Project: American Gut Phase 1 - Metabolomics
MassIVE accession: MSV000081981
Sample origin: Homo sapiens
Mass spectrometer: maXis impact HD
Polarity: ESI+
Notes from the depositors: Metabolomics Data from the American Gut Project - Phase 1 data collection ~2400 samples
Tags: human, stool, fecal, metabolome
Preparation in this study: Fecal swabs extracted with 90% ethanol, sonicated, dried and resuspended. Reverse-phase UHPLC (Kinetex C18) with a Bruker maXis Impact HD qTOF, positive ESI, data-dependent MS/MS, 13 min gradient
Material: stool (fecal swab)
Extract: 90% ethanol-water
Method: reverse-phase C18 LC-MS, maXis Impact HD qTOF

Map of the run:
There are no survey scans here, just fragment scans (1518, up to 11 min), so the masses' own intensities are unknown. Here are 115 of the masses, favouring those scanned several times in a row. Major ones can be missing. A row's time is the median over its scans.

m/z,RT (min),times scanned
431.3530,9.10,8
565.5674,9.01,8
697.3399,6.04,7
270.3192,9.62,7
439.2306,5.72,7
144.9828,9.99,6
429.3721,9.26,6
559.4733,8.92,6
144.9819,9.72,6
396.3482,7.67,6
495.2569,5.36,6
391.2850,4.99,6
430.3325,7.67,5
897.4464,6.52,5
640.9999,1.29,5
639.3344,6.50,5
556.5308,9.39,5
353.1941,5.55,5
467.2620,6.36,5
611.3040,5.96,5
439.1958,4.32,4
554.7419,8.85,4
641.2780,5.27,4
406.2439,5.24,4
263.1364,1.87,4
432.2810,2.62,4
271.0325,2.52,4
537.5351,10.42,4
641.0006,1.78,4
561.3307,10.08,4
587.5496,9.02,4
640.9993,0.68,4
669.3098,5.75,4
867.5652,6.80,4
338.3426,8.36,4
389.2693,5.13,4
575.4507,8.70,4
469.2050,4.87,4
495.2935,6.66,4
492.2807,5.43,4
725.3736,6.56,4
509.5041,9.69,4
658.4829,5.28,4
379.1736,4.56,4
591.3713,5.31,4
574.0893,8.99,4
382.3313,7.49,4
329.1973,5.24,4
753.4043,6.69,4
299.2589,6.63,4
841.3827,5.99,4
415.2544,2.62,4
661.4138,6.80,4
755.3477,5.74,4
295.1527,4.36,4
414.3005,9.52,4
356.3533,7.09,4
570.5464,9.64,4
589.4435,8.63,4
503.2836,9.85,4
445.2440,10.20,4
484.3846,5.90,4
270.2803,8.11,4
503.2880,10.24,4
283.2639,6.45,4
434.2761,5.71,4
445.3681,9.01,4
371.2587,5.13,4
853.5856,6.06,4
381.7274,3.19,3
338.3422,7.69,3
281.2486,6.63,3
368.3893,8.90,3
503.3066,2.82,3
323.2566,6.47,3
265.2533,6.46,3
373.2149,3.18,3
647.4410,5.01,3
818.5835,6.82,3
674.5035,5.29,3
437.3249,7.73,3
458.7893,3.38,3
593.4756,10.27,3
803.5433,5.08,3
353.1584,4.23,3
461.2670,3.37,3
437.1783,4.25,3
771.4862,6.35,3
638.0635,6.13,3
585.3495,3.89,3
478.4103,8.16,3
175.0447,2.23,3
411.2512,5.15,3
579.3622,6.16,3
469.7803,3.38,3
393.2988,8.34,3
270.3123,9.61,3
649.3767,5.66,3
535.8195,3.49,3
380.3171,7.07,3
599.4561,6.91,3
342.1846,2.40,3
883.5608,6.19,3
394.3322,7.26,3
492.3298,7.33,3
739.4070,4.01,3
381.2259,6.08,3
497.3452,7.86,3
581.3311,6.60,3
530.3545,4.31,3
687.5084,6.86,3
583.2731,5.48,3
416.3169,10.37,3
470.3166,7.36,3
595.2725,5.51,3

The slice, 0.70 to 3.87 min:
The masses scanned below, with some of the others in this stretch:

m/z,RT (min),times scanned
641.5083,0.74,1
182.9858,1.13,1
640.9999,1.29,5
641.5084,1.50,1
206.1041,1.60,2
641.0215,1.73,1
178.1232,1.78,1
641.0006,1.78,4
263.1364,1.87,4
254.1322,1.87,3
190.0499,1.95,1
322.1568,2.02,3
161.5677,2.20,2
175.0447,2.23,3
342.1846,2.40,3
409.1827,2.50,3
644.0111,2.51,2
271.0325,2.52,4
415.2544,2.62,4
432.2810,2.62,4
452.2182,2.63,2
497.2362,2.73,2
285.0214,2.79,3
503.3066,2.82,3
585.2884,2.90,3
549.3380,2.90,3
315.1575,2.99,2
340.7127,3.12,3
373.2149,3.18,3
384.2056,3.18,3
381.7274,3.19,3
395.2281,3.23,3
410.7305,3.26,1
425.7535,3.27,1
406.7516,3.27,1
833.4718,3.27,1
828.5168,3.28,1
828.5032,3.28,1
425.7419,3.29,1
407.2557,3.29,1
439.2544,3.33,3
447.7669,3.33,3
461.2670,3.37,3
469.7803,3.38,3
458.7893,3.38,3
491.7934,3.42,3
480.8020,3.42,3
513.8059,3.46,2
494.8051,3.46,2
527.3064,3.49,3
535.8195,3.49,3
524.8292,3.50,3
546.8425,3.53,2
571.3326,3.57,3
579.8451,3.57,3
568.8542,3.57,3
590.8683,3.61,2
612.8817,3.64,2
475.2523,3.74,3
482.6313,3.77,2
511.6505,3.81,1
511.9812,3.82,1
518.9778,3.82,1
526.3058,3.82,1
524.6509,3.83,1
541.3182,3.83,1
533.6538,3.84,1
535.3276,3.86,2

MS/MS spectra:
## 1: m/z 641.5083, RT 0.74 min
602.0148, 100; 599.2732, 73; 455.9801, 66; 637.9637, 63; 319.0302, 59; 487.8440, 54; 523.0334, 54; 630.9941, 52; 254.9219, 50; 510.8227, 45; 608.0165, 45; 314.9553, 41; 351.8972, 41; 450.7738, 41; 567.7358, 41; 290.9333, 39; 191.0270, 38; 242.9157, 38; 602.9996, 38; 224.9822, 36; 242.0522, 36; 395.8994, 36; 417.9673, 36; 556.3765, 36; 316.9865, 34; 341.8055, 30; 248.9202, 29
Likely inorganic or metal-containing ion. Confidence 0.65.

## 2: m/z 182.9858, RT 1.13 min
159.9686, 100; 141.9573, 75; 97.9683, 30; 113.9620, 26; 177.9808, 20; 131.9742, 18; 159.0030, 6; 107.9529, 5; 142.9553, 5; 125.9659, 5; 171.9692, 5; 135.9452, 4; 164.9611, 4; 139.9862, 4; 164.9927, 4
Likely inorganic or metal-containing ion. Confidence 0.80.

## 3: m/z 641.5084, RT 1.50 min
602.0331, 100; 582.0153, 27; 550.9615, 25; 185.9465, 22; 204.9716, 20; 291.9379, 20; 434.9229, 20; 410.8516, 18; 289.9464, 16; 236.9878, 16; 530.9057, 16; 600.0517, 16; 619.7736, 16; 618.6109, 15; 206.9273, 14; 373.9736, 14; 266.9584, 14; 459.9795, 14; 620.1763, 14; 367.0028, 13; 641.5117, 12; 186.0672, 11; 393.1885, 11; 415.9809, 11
Likely inorganic or metal-containing ion. Confidence 0.65.

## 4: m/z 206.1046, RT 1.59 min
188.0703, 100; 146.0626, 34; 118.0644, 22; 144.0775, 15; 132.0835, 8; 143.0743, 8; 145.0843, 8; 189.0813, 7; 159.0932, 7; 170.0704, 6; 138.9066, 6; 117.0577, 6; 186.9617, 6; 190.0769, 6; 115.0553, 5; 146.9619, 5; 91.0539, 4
Formula: undetermined. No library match.

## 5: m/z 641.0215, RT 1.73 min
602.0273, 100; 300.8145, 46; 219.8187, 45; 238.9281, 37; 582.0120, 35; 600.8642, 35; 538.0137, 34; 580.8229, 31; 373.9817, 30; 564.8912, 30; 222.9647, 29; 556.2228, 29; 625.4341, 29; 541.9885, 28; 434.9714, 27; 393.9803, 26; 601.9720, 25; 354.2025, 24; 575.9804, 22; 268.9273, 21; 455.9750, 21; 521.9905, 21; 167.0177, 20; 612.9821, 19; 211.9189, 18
Likely inorganic or metal-containing ion. Confidence 0.65.

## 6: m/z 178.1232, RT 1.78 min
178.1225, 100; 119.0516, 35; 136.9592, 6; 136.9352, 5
Ion formula C11H16NO+; adduct and structure open. A better scan would help confirm this.

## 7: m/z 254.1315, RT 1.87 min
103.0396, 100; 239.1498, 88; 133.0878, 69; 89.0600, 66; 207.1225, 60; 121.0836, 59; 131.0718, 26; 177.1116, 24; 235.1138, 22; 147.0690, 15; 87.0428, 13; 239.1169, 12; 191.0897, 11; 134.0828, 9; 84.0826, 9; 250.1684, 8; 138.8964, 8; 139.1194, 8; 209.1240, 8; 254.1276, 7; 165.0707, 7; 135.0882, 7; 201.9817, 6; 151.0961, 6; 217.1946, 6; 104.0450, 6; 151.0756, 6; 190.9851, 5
Formula: undetermined. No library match.

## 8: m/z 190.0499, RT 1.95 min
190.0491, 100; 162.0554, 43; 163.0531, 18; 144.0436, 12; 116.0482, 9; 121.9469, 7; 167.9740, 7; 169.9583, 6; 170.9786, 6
C10H8NO3+; most likely C10H7NO3 as [M+H]+. No structure assigned. A better scan would help confirm this. Confidence 0.93.
Peak formulas, by exact mass:
  m/z 144.0436 C9H6NO+ (CH2O2 lost)
  m/z 162.0554 C9H8NO2+ (CO lost)
  m/z 190.0491 precursor
Possible structures for C10H7NO3 [M+H]+ (probability):
  0.45 Kynurenic acid, O=C(O)c1cc(=O)c2ccccc2[nH]1
  0.06 8-hydroxy-2-quinolinecarboxylic acid, O=C(O)c1ccc2cccc(O)c2n1
  0.49 not listed

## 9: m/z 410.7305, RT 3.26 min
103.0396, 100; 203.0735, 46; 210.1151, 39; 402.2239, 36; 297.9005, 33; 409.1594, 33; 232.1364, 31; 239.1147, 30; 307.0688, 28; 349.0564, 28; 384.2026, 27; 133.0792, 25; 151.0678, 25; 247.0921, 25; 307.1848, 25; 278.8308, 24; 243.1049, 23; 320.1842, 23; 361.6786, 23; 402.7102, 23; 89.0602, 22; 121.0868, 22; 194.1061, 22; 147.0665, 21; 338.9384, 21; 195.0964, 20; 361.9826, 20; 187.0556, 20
By mass alone: 121.0868 C5H13O3+, 103.0396 C4H7O3+, 89.0602 C4H9O2+. Often a marker: 89.0602 (polyethylene glycol unit); isomers are possible. Formula: undetermined. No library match.

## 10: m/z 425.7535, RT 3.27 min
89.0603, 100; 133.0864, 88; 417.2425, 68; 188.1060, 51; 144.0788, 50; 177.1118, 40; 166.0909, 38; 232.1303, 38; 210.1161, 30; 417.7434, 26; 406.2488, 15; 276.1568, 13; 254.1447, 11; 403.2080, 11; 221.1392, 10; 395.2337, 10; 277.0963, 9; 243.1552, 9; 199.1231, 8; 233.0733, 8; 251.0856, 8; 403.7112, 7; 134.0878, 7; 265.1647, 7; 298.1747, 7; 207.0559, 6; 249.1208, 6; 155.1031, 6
By mass alone: 89.0603 C4H9O2+. Often a marker: 89.0603 (polyethylene glycol unit); isomers are possible. Formula: undetermined. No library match.

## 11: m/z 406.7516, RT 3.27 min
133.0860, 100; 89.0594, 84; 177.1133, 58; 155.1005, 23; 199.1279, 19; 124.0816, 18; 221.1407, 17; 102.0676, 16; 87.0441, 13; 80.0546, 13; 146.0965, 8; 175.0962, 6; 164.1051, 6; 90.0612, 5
By mass alone: 146.0965 C10H12N+, 89.0594 C4H9O2+, 87.0441 C4H7O2+. Often a marker: 89.0594 (polyethylene glycol unit); isomers are possible. Formula: undetermined. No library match.

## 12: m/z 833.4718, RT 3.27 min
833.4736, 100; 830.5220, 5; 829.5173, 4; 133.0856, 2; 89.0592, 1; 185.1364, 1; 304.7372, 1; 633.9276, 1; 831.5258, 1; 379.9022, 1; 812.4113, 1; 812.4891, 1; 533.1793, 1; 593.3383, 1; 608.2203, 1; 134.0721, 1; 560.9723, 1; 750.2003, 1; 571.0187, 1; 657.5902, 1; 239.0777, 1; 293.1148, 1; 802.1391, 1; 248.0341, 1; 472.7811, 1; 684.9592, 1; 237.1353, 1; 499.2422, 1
Tentative composition C36H74NaO19+. This ion alone may not settle the call.

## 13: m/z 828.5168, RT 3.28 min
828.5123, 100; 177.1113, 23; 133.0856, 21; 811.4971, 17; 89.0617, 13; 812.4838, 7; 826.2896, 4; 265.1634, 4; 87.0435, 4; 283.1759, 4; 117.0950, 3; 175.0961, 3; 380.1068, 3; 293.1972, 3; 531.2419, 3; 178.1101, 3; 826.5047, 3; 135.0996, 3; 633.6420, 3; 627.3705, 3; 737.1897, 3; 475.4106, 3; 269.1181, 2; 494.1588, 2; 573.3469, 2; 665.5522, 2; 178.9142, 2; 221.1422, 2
Tentative composition C36H78NO19+.

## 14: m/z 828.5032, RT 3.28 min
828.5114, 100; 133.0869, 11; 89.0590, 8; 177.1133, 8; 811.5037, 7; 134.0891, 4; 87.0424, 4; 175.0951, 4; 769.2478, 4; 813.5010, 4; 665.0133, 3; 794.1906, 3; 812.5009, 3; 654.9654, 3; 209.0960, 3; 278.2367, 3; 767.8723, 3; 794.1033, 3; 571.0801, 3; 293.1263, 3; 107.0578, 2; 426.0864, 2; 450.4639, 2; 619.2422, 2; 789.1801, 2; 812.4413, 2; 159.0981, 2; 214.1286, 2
By mass alone: 89.0590 C4H9O2+. Often a marker: 89.0590 (polyethylene glycol unit); isomers are possible. Formula: undetermined. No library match.

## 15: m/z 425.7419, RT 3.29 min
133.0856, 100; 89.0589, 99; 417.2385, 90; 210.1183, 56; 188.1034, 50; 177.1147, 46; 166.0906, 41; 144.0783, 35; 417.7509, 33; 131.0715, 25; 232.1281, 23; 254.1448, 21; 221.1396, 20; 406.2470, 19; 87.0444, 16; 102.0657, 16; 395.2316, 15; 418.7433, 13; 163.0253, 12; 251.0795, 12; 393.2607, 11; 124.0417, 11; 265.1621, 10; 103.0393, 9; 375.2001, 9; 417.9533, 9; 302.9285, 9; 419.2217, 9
By mass alone: 103.0393 C4H7O3+, 102.0657 C3H8N3O+, 89.0589 C4H9O2+, 87.0444 C4H7O2+. Often a marker: 89.0589 (polyethylene glycol unit); isomers are possible. Formula: undetermined. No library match.

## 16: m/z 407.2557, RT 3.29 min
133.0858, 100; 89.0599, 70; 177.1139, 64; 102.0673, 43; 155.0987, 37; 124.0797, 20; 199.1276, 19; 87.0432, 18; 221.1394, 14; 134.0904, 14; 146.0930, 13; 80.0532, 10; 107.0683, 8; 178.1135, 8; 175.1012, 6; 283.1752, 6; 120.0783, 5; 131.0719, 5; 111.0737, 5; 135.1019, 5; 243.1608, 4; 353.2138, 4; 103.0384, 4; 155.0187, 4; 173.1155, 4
By mass alone: 89.0599 C4H9O2+, 87.0432 C4H7O2+. Often a marker: 89.0599 (polyethylene glycol unit); isomers are possible. Formula: undetermined. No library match.

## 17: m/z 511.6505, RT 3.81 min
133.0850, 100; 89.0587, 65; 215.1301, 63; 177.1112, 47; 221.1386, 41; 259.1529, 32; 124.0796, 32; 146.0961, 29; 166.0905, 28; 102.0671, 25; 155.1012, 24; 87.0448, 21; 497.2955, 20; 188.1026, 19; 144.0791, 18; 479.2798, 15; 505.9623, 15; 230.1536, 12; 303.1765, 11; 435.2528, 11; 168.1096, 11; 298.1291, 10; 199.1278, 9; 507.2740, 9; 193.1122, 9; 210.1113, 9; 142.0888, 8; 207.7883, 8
By mass alone: 146.0961 C10H12N+, 87.0448 C4H7O2+. Formula: undetermined. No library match.

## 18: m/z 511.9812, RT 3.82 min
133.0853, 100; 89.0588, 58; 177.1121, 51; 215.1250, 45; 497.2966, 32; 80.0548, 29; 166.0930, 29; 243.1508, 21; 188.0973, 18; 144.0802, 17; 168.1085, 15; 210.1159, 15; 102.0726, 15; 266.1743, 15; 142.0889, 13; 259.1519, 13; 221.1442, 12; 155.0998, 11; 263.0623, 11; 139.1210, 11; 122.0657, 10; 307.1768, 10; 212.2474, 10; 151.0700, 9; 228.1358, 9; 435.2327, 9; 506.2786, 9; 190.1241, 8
Tentative composition C19H20Br2N3O4+.

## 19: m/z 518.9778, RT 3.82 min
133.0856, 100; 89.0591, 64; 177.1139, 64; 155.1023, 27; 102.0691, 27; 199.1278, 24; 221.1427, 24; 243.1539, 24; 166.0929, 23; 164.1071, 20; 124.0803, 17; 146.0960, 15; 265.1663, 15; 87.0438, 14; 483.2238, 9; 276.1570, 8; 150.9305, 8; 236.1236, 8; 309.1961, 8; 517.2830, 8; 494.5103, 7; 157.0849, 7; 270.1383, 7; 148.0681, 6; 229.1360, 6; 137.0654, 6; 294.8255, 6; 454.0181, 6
By mass alone: 146.0960 C10H12N+, 89.0591 C4H9O2+, 87.0438 C4H7O2+. Often a marker: 89.0591 (polyethylene glycol unit); isomers are possible. Formula: undetermined. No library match.

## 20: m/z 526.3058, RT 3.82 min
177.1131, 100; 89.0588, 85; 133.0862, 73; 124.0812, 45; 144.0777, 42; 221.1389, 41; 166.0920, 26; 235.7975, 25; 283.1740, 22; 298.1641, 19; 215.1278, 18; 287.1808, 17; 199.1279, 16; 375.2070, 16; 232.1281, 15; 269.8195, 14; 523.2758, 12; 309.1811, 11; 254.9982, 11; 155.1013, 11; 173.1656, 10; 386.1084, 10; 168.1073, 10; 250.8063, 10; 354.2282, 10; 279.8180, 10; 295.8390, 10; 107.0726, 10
By mass alone: 173.1656 C9H21N2O+, 89.0588 C4H9O2+. Often a marker: 89.0588 (polyethylene glycol unit); isomers are possible. Formula: undetermined. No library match.

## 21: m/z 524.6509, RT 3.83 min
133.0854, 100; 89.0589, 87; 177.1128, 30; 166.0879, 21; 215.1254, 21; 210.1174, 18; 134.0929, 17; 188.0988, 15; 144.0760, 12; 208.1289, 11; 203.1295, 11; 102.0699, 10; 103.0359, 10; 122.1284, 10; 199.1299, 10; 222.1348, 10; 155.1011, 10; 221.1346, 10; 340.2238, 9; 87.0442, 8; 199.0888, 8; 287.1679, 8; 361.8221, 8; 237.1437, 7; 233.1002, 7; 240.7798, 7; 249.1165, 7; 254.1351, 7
By mass alone: 144.0760 C5H10N3O2+, 89.0589 C4H9O2+, 87.0442 C4H7O2+. Often a marker: 89.0589 (polyethylene glycol unit); isomers are possible. Formula: undetermined. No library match.

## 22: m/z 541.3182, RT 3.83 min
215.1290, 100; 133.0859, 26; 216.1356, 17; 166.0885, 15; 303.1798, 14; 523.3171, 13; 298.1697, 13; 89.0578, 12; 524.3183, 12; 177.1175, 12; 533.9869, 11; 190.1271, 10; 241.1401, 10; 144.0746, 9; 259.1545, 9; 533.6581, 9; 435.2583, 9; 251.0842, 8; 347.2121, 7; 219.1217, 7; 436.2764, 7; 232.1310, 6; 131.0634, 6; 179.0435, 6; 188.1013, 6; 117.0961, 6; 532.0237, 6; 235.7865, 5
Tentative composition C25H49O12+. A better scan would help confirm this. Confidence 0.72.
Peak formulas, by exact mass:
  m/z 215.1290 C11H19O4+
  m/z 219.1217 C10H19O5+
  m/z 259.1545 C13H23O5+
  m/z 303.1798 C15H27O6+
  m/z 435.2583 C21H39O9+
Possible structures for C25H48O12 [M+H]+ (probability):
  0.12 O=C(O)CCCCCCCC(=O)OCCOCCOCCOCCOCCOCCOCCOCCO (in silico)
  0.88 not listed

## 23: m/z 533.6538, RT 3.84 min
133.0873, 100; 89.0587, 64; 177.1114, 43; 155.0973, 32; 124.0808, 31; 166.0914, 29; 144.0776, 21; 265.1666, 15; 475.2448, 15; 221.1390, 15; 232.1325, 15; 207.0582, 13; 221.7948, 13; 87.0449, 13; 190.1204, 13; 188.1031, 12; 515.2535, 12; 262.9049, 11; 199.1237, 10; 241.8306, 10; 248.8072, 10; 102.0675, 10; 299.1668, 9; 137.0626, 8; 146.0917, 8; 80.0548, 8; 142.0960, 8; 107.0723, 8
By mass alone: 146.0917 C5H12N3O2+, 87.0449 C4H7O2+. Formula: undetermined. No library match.

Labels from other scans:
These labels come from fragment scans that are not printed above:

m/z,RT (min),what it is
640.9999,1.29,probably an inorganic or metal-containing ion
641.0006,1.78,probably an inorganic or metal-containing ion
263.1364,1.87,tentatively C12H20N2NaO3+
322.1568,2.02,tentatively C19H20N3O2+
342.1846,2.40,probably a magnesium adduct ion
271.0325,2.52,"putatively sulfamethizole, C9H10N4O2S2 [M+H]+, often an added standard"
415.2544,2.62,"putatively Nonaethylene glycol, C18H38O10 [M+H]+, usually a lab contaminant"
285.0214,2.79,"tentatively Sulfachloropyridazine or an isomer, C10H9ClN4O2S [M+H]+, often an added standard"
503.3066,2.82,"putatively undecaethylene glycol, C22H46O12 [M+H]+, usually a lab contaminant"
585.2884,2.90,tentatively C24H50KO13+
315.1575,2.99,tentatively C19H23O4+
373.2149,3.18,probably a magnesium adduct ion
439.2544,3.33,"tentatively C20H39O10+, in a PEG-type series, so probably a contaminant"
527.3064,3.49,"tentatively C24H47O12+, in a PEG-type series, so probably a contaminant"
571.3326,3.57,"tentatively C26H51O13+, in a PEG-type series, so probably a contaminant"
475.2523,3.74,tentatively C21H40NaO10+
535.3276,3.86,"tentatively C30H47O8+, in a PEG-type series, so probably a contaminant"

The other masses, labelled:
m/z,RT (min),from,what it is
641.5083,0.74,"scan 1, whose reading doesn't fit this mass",unlabelled
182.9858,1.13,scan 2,probably an inorganic or metal-containing ion
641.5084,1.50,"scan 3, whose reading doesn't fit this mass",unlabelled
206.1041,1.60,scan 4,unlabelled
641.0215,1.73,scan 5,probably an inorganic or metal-containing ion
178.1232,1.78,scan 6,probably C11H16NO+
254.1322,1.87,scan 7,unlabelled
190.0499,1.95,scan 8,probably C10H7NO3 [M+H]+
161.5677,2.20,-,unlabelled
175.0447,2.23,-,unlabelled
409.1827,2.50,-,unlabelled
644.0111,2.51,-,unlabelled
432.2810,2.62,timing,"probably [M+NH4]+ of the molecule that gives 415.2544 (putatively Nonaethylene glycol), usually a lab contaminant"
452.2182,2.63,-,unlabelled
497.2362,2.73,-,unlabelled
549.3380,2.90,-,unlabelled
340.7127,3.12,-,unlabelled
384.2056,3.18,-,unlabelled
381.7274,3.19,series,"likely an ethoxylated polymer, in a series with steps of C2H4O"
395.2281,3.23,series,"likely an ethoxylated polymer, in a series with steps of C2H4O"
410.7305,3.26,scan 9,unlabelled
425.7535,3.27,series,"likely an ethoxylated polymer, in a series with steps of C2H4O"
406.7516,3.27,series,"likely an ethoxylated polymer, in a series with steps of C2H4O"
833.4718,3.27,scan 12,tentatively C36H74NaO19+
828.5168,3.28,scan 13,tentatively C36H78NO19+
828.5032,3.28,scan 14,unlabelled
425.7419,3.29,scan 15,unlabelled
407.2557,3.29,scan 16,unlabelled
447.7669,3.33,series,"likely an ethoxylated polymer, in a series with steps of C2H4O"
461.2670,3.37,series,"likely an ethoxylated polymer, in a series with steps of C2H4O"
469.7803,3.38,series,"likely an ethoxylated polymer, in a series with steps of C2H4O"
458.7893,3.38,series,"likely an ethoxylated polymer, in a series with steps of C2H4O"
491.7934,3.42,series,"likely an ethoxylated polymer, in a series with steps of C2H4O"
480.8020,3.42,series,"likely an ethoxylated polymer, in a series with steps of C2H4O"
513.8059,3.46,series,"likely an ethoxylated polymer, in a series with steps of C2H4O"
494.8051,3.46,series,"likely an ethoxylated polymer, in a series with steps of C2H4O"
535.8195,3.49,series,"likely an ethoxylated polymer, in a series with steps of C2H4O"
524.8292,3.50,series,"likely an ethoxylated polymer, in a series with steps of C2H4O"
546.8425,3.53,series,"likely an ethoxylated polymer, in a series with steps of C2H4O"
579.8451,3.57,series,"likely an ethoxylated polymer, in a series with steps of C2H4O"
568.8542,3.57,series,"likely an ethoxylated polymer, in a series with steps of C2H4O"
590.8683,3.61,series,"likely an ethoxylated polymer, in a series with steps of C2H4O"
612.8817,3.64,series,"likely an ethoxylated polymer, in a series with steps of C2H4O"
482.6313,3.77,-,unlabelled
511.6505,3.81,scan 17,unlabelled
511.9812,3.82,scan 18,tentatively C19H20Br2N3O4+
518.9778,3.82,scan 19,unlabelled
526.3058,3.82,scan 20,unlabelled
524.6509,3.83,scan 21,unlabelled
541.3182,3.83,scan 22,tentatively C25H49O12+
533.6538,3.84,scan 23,unlabelled

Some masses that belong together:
- At 2.62 min, 2 masses probably come from one molecule, putatively Nonaethylene glycol (C18H38O10), usually a lab contaminant: 415.2544 [M+H]+ and 432.2810 [M+NH4]+.